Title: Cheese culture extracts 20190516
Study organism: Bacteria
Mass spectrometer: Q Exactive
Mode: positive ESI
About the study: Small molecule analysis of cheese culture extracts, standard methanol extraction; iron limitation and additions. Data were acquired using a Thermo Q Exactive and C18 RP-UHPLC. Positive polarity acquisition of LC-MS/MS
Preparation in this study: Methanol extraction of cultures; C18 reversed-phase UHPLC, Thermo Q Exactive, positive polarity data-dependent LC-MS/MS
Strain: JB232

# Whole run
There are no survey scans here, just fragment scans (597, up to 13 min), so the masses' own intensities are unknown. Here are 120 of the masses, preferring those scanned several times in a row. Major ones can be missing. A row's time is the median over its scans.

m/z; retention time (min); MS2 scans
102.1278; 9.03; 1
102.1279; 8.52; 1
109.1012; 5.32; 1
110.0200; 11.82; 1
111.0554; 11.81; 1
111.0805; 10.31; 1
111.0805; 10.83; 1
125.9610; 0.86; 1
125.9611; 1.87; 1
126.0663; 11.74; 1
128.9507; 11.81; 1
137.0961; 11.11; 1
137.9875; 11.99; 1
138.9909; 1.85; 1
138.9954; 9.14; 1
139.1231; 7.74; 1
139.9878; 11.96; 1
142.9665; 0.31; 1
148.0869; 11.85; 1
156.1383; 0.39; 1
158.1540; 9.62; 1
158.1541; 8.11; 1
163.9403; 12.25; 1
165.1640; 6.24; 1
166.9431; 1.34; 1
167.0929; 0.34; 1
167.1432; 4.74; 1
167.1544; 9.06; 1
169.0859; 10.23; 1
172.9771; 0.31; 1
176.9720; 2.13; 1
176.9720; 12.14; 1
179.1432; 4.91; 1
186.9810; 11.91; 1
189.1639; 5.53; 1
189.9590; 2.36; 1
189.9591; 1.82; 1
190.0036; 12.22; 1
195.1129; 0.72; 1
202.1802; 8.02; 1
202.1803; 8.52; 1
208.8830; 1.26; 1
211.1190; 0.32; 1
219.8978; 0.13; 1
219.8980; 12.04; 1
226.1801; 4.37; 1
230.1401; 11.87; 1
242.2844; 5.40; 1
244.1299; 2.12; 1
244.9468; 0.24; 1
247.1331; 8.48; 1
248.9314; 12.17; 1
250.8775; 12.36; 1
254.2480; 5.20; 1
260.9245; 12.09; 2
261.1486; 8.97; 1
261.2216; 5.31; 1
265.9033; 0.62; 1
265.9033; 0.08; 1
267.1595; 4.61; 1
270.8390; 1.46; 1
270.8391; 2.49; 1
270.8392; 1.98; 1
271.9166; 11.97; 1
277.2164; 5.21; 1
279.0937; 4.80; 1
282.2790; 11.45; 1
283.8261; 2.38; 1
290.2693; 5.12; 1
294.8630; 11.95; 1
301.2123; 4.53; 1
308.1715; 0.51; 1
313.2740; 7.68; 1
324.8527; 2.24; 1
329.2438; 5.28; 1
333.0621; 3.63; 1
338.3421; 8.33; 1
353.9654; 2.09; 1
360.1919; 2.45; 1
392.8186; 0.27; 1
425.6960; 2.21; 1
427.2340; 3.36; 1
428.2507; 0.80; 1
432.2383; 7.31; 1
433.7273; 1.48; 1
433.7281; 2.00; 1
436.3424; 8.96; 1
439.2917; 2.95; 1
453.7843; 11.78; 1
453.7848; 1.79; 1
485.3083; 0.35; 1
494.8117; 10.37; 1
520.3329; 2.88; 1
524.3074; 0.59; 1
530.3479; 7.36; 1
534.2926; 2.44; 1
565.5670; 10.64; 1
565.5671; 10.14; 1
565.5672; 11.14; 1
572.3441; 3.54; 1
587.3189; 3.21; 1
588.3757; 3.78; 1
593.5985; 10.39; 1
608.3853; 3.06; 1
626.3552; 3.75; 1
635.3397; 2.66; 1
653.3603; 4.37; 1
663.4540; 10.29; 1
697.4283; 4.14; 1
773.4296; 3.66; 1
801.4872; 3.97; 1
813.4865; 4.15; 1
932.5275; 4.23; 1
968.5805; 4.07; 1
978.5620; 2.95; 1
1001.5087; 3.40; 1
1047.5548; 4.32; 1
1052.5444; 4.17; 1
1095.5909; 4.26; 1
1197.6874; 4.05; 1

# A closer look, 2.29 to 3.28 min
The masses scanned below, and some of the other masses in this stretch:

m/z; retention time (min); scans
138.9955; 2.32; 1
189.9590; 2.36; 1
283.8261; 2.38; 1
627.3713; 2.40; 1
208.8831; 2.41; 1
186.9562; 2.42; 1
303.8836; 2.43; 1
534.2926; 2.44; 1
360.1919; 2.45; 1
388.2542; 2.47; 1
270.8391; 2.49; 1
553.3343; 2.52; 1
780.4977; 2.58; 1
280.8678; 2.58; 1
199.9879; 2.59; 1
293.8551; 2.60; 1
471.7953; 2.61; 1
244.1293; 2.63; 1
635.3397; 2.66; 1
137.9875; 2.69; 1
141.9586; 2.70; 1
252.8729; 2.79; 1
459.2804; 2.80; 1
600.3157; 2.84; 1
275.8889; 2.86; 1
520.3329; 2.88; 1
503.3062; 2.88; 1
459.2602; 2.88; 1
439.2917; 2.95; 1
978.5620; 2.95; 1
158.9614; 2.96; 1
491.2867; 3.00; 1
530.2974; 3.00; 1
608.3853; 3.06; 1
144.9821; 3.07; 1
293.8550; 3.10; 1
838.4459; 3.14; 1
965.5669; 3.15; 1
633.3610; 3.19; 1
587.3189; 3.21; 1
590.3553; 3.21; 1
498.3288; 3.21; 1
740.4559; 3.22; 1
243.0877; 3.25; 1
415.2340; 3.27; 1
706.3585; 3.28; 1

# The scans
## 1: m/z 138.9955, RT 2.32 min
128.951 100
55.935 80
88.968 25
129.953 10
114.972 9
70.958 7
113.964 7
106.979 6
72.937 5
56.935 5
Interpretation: Likely inorganic or metal-containing ion.

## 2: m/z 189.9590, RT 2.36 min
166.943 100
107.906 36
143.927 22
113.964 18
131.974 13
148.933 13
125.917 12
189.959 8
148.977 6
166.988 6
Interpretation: Likely inorganic or metal-containing ion.

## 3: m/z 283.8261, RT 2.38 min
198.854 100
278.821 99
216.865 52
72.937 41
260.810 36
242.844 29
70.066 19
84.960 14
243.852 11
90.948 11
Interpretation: Likely inorganic or metal-containing ion.

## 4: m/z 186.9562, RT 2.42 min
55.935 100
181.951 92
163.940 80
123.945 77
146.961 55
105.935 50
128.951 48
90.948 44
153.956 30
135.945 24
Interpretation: Likely inorganic or metal-containing ion.

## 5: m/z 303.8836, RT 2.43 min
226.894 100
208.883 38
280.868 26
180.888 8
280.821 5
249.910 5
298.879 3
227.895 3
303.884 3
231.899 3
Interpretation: Likely inorganic or metal-containing ion.

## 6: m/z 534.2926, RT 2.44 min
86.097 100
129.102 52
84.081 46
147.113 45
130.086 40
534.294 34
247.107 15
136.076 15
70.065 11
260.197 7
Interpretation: C26H40N5O7+; most likely C26H39N5O7 as [M+H]+. No structure assigned.
Chance of each structure for C26H39N5O7 [M+H]+:
- CC(C)CC(NC(=O)C(Cc1ccc(O)cc1)NC(=O)C1CCC(=O)N1)C(=O)NC(CCCCN)C(=O)O (in silico) 12%
- CCC(C)C(NC(=O)C(Cc1ccc(O)cc1)NC(=O)C1CCC(=O)N1)C(=O)NC(CCCCN)C(=O)O (in silico) 5%
- none of these 83%
Peak assignments:
- 70.065 C4H8N+
- 84.081 C5H10N+
- 86.097 C5H12N+
- 129.102 C6H13N2O+
- 130.086 C6H12NO2+
- 136.076 C8H10NO+
- 147.113 C6H15N2O2+
- 247.107 C13H15N2O3+
- 260.197 C12H26N3O3+
- 534.294 precursor

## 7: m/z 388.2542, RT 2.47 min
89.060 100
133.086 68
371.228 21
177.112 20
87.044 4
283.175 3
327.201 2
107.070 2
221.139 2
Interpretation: Best structure, with high confidence: Octaethylene glycol, OCCOCCOCCOCCOCCOCCOCCOCCO (C16H34O9, [M+NH4]+).
Chance of each structure for C16H34O9 [M+NH4]+:
- Octaethylene glycol, OCCOCCOCCOCCOCCOCCOCCOCCO 91%
- none of these 9%
Peak assignments:
- 89.060 C4H9O2+
- 133.086 C6H13O3+
- 177.112 C8H17O4+
- 371.228 C16H35O9+ (NH3 lost)

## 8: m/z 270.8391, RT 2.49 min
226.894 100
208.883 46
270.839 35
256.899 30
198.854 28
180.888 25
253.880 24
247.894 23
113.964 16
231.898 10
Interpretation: Likely inorganic or metal-containing ion.

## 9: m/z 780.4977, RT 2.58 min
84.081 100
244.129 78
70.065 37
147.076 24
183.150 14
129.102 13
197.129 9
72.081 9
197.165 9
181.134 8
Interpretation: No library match. No confident formula. Fragments with one fitting formula: 147.076 C5H11N2O3+, 129.102 C6H13N2O+, 84.081 C5H10N+, 72.081 C4H10N+, 70.065 C4H8N+.

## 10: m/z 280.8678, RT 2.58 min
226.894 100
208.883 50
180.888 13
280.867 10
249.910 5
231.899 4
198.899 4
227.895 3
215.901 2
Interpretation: Likely inorganic or metal-containing ion.

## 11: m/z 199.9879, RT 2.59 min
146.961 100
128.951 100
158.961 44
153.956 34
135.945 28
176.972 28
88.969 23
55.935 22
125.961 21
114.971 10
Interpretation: Likely inorganic or metal-containing ion.

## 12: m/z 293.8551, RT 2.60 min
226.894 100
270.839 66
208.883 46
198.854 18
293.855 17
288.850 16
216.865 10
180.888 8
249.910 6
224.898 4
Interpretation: Likely inorganic or metal-containing ion.

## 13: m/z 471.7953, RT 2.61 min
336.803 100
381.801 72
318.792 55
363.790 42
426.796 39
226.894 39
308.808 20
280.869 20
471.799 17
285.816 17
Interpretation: Likely inorganic or metal-containing ion.

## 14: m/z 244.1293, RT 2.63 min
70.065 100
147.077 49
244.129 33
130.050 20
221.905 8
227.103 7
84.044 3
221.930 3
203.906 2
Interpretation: Composition C10H18N3O4+; not identified further.
Peak assignments:
- 70.065 C4H8N+
- 130.050 C5H8NO3+
- 147.077 C5H11N2O3+ (C5H7NO lost)
- 227.103 C10H15N2O4+ (NH3 lost)
- 244.129 precursor

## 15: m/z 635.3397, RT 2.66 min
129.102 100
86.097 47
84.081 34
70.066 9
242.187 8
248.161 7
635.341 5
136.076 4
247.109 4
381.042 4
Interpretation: C30H47N6O9+; most likely C30H46N6O9 as [M+H]+. No structure assigned.
Peak assignments:
- 70.066 C4H8N+
- 84.081 C5H10N+
- 86.097 C5H12N+
- 129.102 C6H13N2O+
- 136.076 C8H10NO+
- 242.187 C12H24N3O2+
- 248.161 C10H22N3O4+
- 635.341 precursor

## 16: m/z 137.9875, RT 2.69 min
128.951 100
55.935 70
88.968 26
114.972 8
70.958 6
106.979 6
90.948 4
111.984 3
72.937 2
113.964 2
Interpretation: Likely inorganic or metal-containing ion.

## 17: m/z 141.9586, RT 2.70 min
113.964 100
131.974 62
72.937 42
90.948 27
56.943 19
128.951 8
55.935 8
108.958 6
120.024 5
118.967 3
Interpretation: Likely inorganic or metal-containing ion.

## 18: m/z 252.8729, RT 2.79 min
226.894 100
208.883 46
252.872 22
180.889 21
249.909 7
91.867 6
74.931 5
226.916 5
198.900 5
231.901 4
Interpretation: Likely inorganic or metal-containing ion.

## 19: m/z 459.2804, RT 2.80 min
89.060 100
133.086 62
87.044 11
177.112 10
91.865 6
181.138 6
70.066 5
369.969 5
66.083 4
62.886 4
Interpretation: [M+H]+ of C20H42O11, probably decaethylene glycol, OCCOCCOCCOCCOCCOCCOCCOCCOCCOCCO.
Chance of each structure for C20H42O11 [M+H]+:
- decaethylene glycol, OCCOCCOCCOCCOCCOCCOCCOCCOCCOCCO 90%
- none of these 10%
Peak assignments:
- 87.044 C4H7O2+
- 89.060 C4H9O2+
- 133.086 C6H13O3+
- 177.112 C8H17O4+

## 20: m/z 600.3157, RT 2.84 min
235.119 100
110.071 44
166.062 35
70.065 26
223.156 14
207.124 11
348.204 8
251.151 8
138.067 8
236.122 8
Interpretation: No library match. No confident formula. Fragments with one fitting formula: 138.067 C6H8N3O+, 110.071 C5H8N3+, 70.065 C4H8N+.

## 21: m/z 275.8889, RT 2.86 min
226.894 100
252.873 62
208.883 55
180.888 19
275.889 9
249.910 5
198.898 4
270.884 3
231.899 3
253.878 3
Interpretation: Likely inorganic or metal-containing ion.

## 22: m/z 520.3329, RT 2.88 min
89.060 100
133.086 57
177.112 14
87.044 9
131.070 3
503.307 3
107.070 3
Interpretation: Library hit: undecaethylene glycol; C22H46O12; [M+NH4]+; OCCOCCOCCOCCOCCOCCOCCOCCOCCOCCOCCO.
Peak assignments:
- 87.044 C4H7O2+
- 89.060 C4H9O2+
- 131.070 C6H11O3+
- 133.086 C6H13O3+
- 177.112 C8H17O4+
- 503.307 C22H47O12+ (NH3 lost)

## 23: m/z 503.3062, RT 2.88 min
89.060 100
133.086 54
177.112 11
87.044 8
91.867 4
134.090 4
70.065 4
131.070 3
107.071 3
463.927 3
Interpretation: Appears at about the same time as scan 22, and the two masses fit one molecule, C22H46O12, as [M+NH4]+ there and [M+H]+ here. Level 2: undecaethylene glycol | C22H46O12 | [M+H]+ | OCCOCCOCCOCCOCCOCCOCCOCCOCCOCCOCCO.
Peak assignments:
- 87.044 C4H7O2+
- 89.060 C4H9O2+
- 107.071 C4H11O3+
- 131.070 C6H11O3+
- 133.086 C6H13O3+
- 177.112 C8H17O4+

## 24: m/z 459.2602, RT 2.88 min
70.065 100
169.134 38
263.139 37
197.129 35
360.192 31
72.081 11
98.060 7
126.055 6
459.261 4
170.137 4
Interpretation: C24H35N4O5+; most likely C24H34N4O5 as [M+H]+. No structure assigned.
Chance of each structure for C24H34N4O5 [M+H]+:
- CC(C)C(N)C(=O)N1CCCC1C(=O)N1CCCC1C(=O)NC(Cc1ccccc1)C(=O)O (in silico) 22%
- none of these 78%
Peak assignments:
- 70.065 C4H8N+
- 72.081 C4H10N+
- 98.060 C5H8NO+
- 126.055 C6H8NO2+
- 169.134 C9H17N2O+
- 197.129 C10H17N2O2+
- 263.139 C14H19N2O3+
- 360.192 C19H26N3O4+ (C5H9NO lost)
- 459.261 precursor

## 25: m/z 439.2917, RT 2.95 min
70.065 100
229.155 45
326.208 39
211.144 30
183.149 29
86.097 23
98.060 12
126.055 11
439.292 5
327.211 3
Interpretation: C22H39N4O5+; most likely C22H38N4O5 as [M+H]+. No structure assigned.
Chance of each structure for C22H38N4O5 [M+H]+:
- CC(C)CC(N)C(=O)N1CCCC1C(=O)N1CCCC1C(=O)NC(CC(C)C)C(=O)O 4%
- CCC(C)C(NC(=O)C1CCCN1C(=O)C1CCCN1C(=O)C(N)CC(C)C)C(=O)O (in silico) 4%
- CCC(C)C(N)C(=O)N1CCCC1C(=O)N1CCCC1C(=O)NC(C(=O)O)C(C)CC (in silico) 3%
- CCC(C)C(N)C(=O)N1CCCC1C(=O)N1CCCC1C(=O)NC(CC(C)C)C(=O)O (in silico) 3%
- none of these 86%
Peak assignments:
- 70.065 C4H8N+
- 86.097 C5H12N+
- 98.060 C5H8NO+
- 126.055 C6H8NO2+
- 183.149 C10H19N2O+
- 211.144 C11H19N2O2+
- 229.155 C11H21N2O3+
- 326.208 C16H28N3O4+
- 439.292 precursor

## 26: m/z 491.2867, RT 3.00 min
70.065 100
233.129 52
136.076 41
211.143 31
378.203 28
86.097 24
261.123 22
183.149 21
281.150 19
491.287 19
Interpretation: C25H39N4O6+; most likely C25H38N4O6 as [M+H]+. No structure assigned.
Chance of each structure for C25H38N4O6 [M+H]+:
- CCC(C)C(N)C(=O)N1CCCC1C(=O)NC(Cc1ccc(O)cc1)C(=O)NC(C(=O)O)C(C)C (in silico) 22%
- none of these 78%
Peak assignments:
- 70.065 C4H8N+
- 86.097 C5H12N+
- 136.076 C8H10NO+
- 183.149 C10H19N2O+
- 233.129 C13H17N2O2+
- 261.123 C14H17N2O3+
- 281.150 C14H21N2O4+
- 378.203 C19H28N3O5+
- 491.287 precursor

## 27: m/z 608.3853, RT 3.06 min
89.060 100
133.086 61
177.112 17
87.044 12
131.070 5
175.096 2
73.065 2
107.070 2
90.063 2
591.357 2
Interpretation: Level 3: C26H54O14 | [M+NH4]+ | HO-PEG13-OH or isomer | OCCOCCOCCOCCOCCOCCOCCOCCOCCOCCOCCOCCOCCO.
Peak assignments:
- 73.065 C4H9O+
- 87.044 C4H7O2+
- 89.060 C4H9O2+
- 133.086 C6H13O3+
- 177.112 C8H17O4+

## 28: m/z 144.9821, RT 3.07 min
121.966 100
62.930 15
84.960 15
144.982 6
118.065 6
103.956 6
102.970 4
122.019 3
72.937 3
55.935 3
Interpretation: Reads as iron adduct ion (FeC3H7NO2+).

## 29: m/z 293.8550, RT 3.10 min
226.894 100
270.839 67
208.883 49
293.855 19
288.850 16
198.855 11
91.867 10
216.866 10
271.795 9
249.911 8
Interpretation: Likely inorganic or metal-containing ion.

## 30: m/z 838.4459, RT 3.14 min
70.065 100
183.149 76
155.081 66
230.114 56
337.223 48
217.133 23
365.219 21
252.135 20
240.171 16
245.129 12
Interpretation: Tentatively CCC(C)C(NC(=O)C1CCCN1C(=O)CNC(=O)C1CCCN1C(=O)C(Cc1ccccc1)NC(=O)C1CCCN1)C(=O)N1CCCC1C(=O)NC(CC(N)=O)C(=O)O or a related isomer (C41H59N9O10, [M+H]+).
Chance of each structure for C41H59N9O10 [M+H]+:
- CCC(C)C(NC(=O)C1CCCN1C(=O)CNC(=O)C1CCCN1C(=O)C(Cc1ccccc1)NC(=O)C1CCCN1)C(=O)N1CCCC1C(=O)NC(CC(N)=O)C(=O)O 42%
- CC(C)CC(NC(=O)C1CCCN1C(=O)CNC(=O)C1CCCN1C(=O)C(Cc1ccccc1)NC(=O)C1CCCN1)C(=O)N1CCCC1C(=O)NC(CC(N)=O)C(=O)O (in silico) 3%
- none of these 55%
Peak assignments:
- 70.065 C4H8N+
- 155.081 C7H11N2O2+
- 183.149 C10H19N2O+
- 217.133 C13H17N2O+
- 230.114 C9H16N3O4+
- 240.171 C12H22N3O2+
- 245.129 C14H17N2O2+
- 252.135 C12H18N3O3+

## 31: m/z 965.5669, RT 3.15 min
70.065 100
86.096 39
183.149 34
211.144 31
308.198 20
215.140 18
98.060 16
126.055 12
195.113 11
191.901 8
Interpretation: Best ion formula, uncertain: C45H77N10O13+.
Chance of each structure for C45H76N10O13 [M+H]+:
- CCC(C)C(N)C(=O)N1CCCC1C(=O)N1CCCC1C(=O)NC(CC(C)C)C(=O)NC(C(=O)NC(CCC(N)=O)C(=O)NC(C(=O)N1CCCC1C(=O)NC(C(=O)O)C(C)C)C(C)O)C(C)O 12%
- none of these 88%
Peak assignments:
- 70.065 C4H8N+
- 86.096 C5H12N+
- 98.060 C5H8NO+
- 126.055 C6H8NO2+
- 183.149 C10H19N2O+
- 195.113 C10H15N2O2+
- 211.144 C11H19N2O2+
- 215.140 C10H19N2O3+

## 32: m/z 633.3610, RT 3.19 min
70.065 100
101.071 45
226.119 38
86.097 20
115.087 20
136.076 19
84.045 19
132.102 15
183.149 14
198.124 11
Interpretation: C31H49N6O8+; most likely C31H48N6O8 as [M+H]+. No structure assigned.
Peak assignments:
- 70.065 C4H8N+
- 84.045 C4H6NO+
- 86.097 C5H12N+
- 101.071 C4H9N2O+
- 115.087 C5H11N2O+
- 132.102 C6H14NO2+
- 136.076 C8H10NO+
- 183.149 C10H19N2O+
- 198.124 C9H16N3O2+
- 226.119 C10H16N3O3+

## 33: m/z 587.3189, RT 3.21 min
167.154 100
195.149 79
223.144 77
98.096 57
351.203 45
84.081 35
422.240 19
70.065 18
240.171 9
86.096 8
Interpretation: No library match. Formula candidates: C29H43N6O7+, score 0.19. Fragments with one fitting formula: 167.154 C10H19N2+, 98.096 C6H12N+, 86.096 C5H12N+, 84.081 C5H10N+, 70.065 C4H8N+.

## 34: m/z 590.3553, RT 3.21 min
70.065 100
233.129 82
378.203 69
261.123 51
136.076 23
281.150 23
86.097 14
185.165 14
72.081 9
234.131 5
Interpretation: C30H48N5O7+; most likely C30H47N5O7 as [M+H]+. No structure assigned. Likely class: Polypeptides.
Peak assignments:
- 70.065 C4H8N+
- 72.081 C4H10N+
- 86.097 C5H12N+
- 136.076 C8H10NO+
- 185.165 C10H21N2O+
- 233.129 C13H17N2O2+
- 261.123 C14H17N2O3+
- 281.150 C14H21N2O4+
- 378.203 C19H28N3O5+

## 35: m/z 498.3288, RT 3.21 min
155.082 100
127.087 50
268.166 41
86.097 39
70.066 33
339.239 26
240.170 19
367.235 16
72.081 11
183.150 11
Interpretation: C24H44N5O6+; most likely C24H43N5O6 as [M+H]+. No structure assigned. Likely class: Polypeptides.
Peak assignments:
- 70.066 C4H8N+
- 72.081 C4H10N+
- 86.097 C5H12N+
- 127.087 C6H11N2O+
- 155.082 C7H11N2O2+
- 183.150 C10H19N2O+
- 240.170 C12H22N3O2+
- 268.166 C13H22N3O3+
- 339.239 C17H31N4O3+
- 367.235 C18H31N4O4+

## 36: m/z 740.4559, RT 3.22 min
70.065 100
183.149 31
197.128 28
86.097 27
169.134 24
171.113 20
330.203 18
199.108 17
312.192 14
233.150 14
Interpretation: Tentatively CCC(C)C(NC(=O)C1CCCN1C(=O)C(N)C(C)C)C(=O)NC(C(=O)N1CCCC1C(=O)NC(C(=O)NC(CC(C)C)C(=O)O)C(C)O)C(C)O or a related isomer (C35H61N7O10, [M+H]+).
Chance of each structure for C35H61N7O10 [M+H]+:
- CCC(C)C(NC(=O)C1CCCN1C(=O)C(N)C(C)C)C(=O)NC(C(=O)N1CCCC1C(=O)NC(C(=O)NC(CC(C)C)C(=O)O)C(C)O)C(C)O 38%
- CC(C)CC(NC(=O)C(NC(=O)C1CCCN1C(=O)C(NC(=O)C(CC(C)C)NC(=O)C1CCCN1C(=O)C(N)C(C)C)C(C)O)C(C)O)C(=O)O (in silico) 3%
- none of these 59%
Peak assignments:
- 70.065 C4H8N+
- 86.097 C5H12N+
- 169.134 C9H17N2O+
- 171.113 C8H15N2O2+
- 183.149 C10H19N2O+
- 197.128 C10H17N2O2+
- 199.108 C9H15N2O3+
- 233.150 C10H21N2O4+
- 330.203 C15H28N3O5+

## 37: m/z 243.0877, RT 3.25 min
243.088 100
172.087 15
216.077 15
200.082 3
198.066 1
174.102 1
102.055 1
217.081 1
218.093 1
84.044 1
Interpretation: Putatively lumichrome (C12H10N4O2, [M+H]+): Cc1cc2nc3nc(O)nc(O)c3nc2cc1C.
Peak assignments:
- 172.087 C10H10N3+ (C2HNO2 lost)
- 198.066 C11H8N3O+ (CH3NO lost)
- 200.082 C11H10N3O+ (HNCO lost)
- 216.077 C11H10N3O2+ (HCN lost)
- 243.088 precursor

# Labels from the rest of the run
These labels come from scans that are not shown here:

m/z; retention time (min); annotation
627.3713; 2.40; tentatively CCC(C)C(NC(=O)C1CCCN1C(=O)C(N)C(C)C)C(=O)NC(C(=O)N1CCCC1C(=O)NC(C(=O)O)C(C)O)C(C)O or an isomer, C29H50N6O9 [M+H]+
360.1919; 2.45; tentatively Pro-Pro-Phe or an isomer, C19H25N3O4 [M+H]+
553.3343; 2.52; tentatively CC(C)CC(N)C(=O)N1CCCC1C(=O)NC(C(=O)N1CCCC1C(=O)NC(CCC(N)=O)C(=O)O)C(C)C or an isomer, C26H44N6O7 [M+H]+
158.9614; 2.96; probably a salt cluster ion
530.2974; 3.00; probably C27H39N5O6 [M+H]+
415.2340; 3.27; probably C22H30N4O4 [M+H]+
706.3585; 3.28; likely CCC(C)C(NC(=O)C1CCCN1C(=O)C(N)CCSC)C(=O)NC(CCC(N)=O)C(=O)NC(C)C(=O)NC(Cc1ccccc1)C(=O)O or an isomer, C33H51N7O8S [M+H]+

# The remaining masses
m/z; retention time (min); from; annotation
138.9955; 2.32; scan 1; probably an inorganic or metal-containing ion
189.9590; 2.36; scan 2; probably an inorganic or metal-containing ion
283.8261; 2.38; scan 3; probably an inorganic or metal-containing ion
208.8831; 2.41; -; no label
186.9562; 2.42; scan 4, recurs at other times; probably an inorganic or metal-containing ion (perhaps background, or a peak's tail)
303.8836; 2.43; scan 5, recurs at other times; probably an inorganic or metal-containing ion (perhaps background, or a peak's tail)
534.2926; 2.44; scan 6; probably C26H39N5O7 [M+H]+
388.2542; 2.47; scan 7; Octaethylene glycol, C16H34O9 [M+NH4]+, usually a lab contaminant
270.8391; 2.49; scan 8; probably an inorganic or metal-containing ion
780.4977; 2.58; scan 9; no label
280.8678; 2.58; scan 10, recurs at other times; probably an inorganic or metal-containing ion (perhaps background, or a peak's tail)
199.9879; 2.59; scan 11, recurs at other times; probably an inorganic or metal-containing ion (perhaps background, or a peak's tail)
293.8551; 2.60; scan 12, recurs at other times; probably an inorganic or metal-containing ion (perhaps background, or a peak's tail)
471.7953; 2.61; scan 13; probably an inorganic or metal-containing ion
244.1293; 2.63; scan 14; C10H18N3O4+
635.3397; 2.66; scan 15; probably C30H46N6O9 [M+H]+
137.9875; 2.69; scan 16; probably an inorganic or metal-containing ion
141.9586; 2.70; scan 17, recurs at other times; probably an inorganic or metal-containing ion (perhaps background, or a peak's tail)
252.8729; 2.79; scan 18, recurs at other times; probably an inorganic or metal-containing ion (perhaps background, or a peak's tail)
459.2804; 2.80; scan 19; likely decaethylene glycol, C20H42O11 [M+H]+, usually a lab contaminant
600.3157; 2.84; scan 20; no label
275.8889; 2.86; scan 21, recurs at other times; probably an inorganic or metal-containing ion (perhaps background, or a peak's tail)
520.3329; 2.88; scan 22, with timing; probably [M+NH4]+ of the molecule that gives 503.3062 (putatively undecaethylene glycol), usually a lab contaminant
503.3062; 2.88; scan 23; putatively undecaethylene glycol, C22H46O12 [M+H]+, usually a lab contaminant
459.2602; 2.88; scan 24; probably C24H34N4O5 [M+H]+
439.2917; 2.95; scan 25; probably C22H38N4O5 [M+H]+
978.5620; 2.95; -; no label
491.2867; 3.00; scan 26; probably C25H38N4O6 [M+H]+
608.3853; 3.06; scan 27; tentatively HO-PEG13-OH or an isomer, C26H54O14 [M+NH4]+, usually a lab contaminant
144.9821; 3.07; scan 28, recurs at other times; probably an iron adduct ion (perhaps background, or a peak's tail)
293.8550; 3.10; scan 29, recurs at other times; probably an inorganic or metal-containing ion (perhaps background, or a peak's tail)
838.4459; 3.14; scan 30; tentatively CCC(C)C(NC(=O)C1CCCN1C(=O)CNC(=O)C1CCCN1C(=O)C(Cc1ccccc1)NC(=O)C1CCCN1)C(=O)N1CCCC1C(=O)NC(CC(N)=O)C(=O)O or an isomer, C41H59N9O10 [M+H]+
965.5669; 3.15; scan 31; tentatively C45H77N10O13+
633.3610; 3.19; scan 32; probably C31H48N6O8 [M+H]+
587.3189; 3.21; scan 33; no label
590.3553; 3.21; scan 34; probably C30H47N5O7 [M+H]+
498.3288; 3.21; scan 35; probably C24H43N5O6 [M+H]+
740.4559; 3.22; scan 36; tentatively CCC(C)C(NC(=O)C1CCCN1C(=O)C(N)C(C)C)C(=O)NC(C(=O)N1CCCC1C(=O)NC(C(=O)NC(CC(C)C)C(=O)O)C(C)O)C(C)O or an isomer, C35H61N7O10 [M+H]+
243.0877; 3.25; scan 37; putatively lumichrome, C12H10N4O2 [M+H]+

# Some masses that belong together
- At 2.88 min, 2 masses probably come from one molecule, putatively undecaethylene glycol (C22H46O12), usually a lab contaminant: 503.3062 [M+H]+ and 520.3329 [M+NH4]+.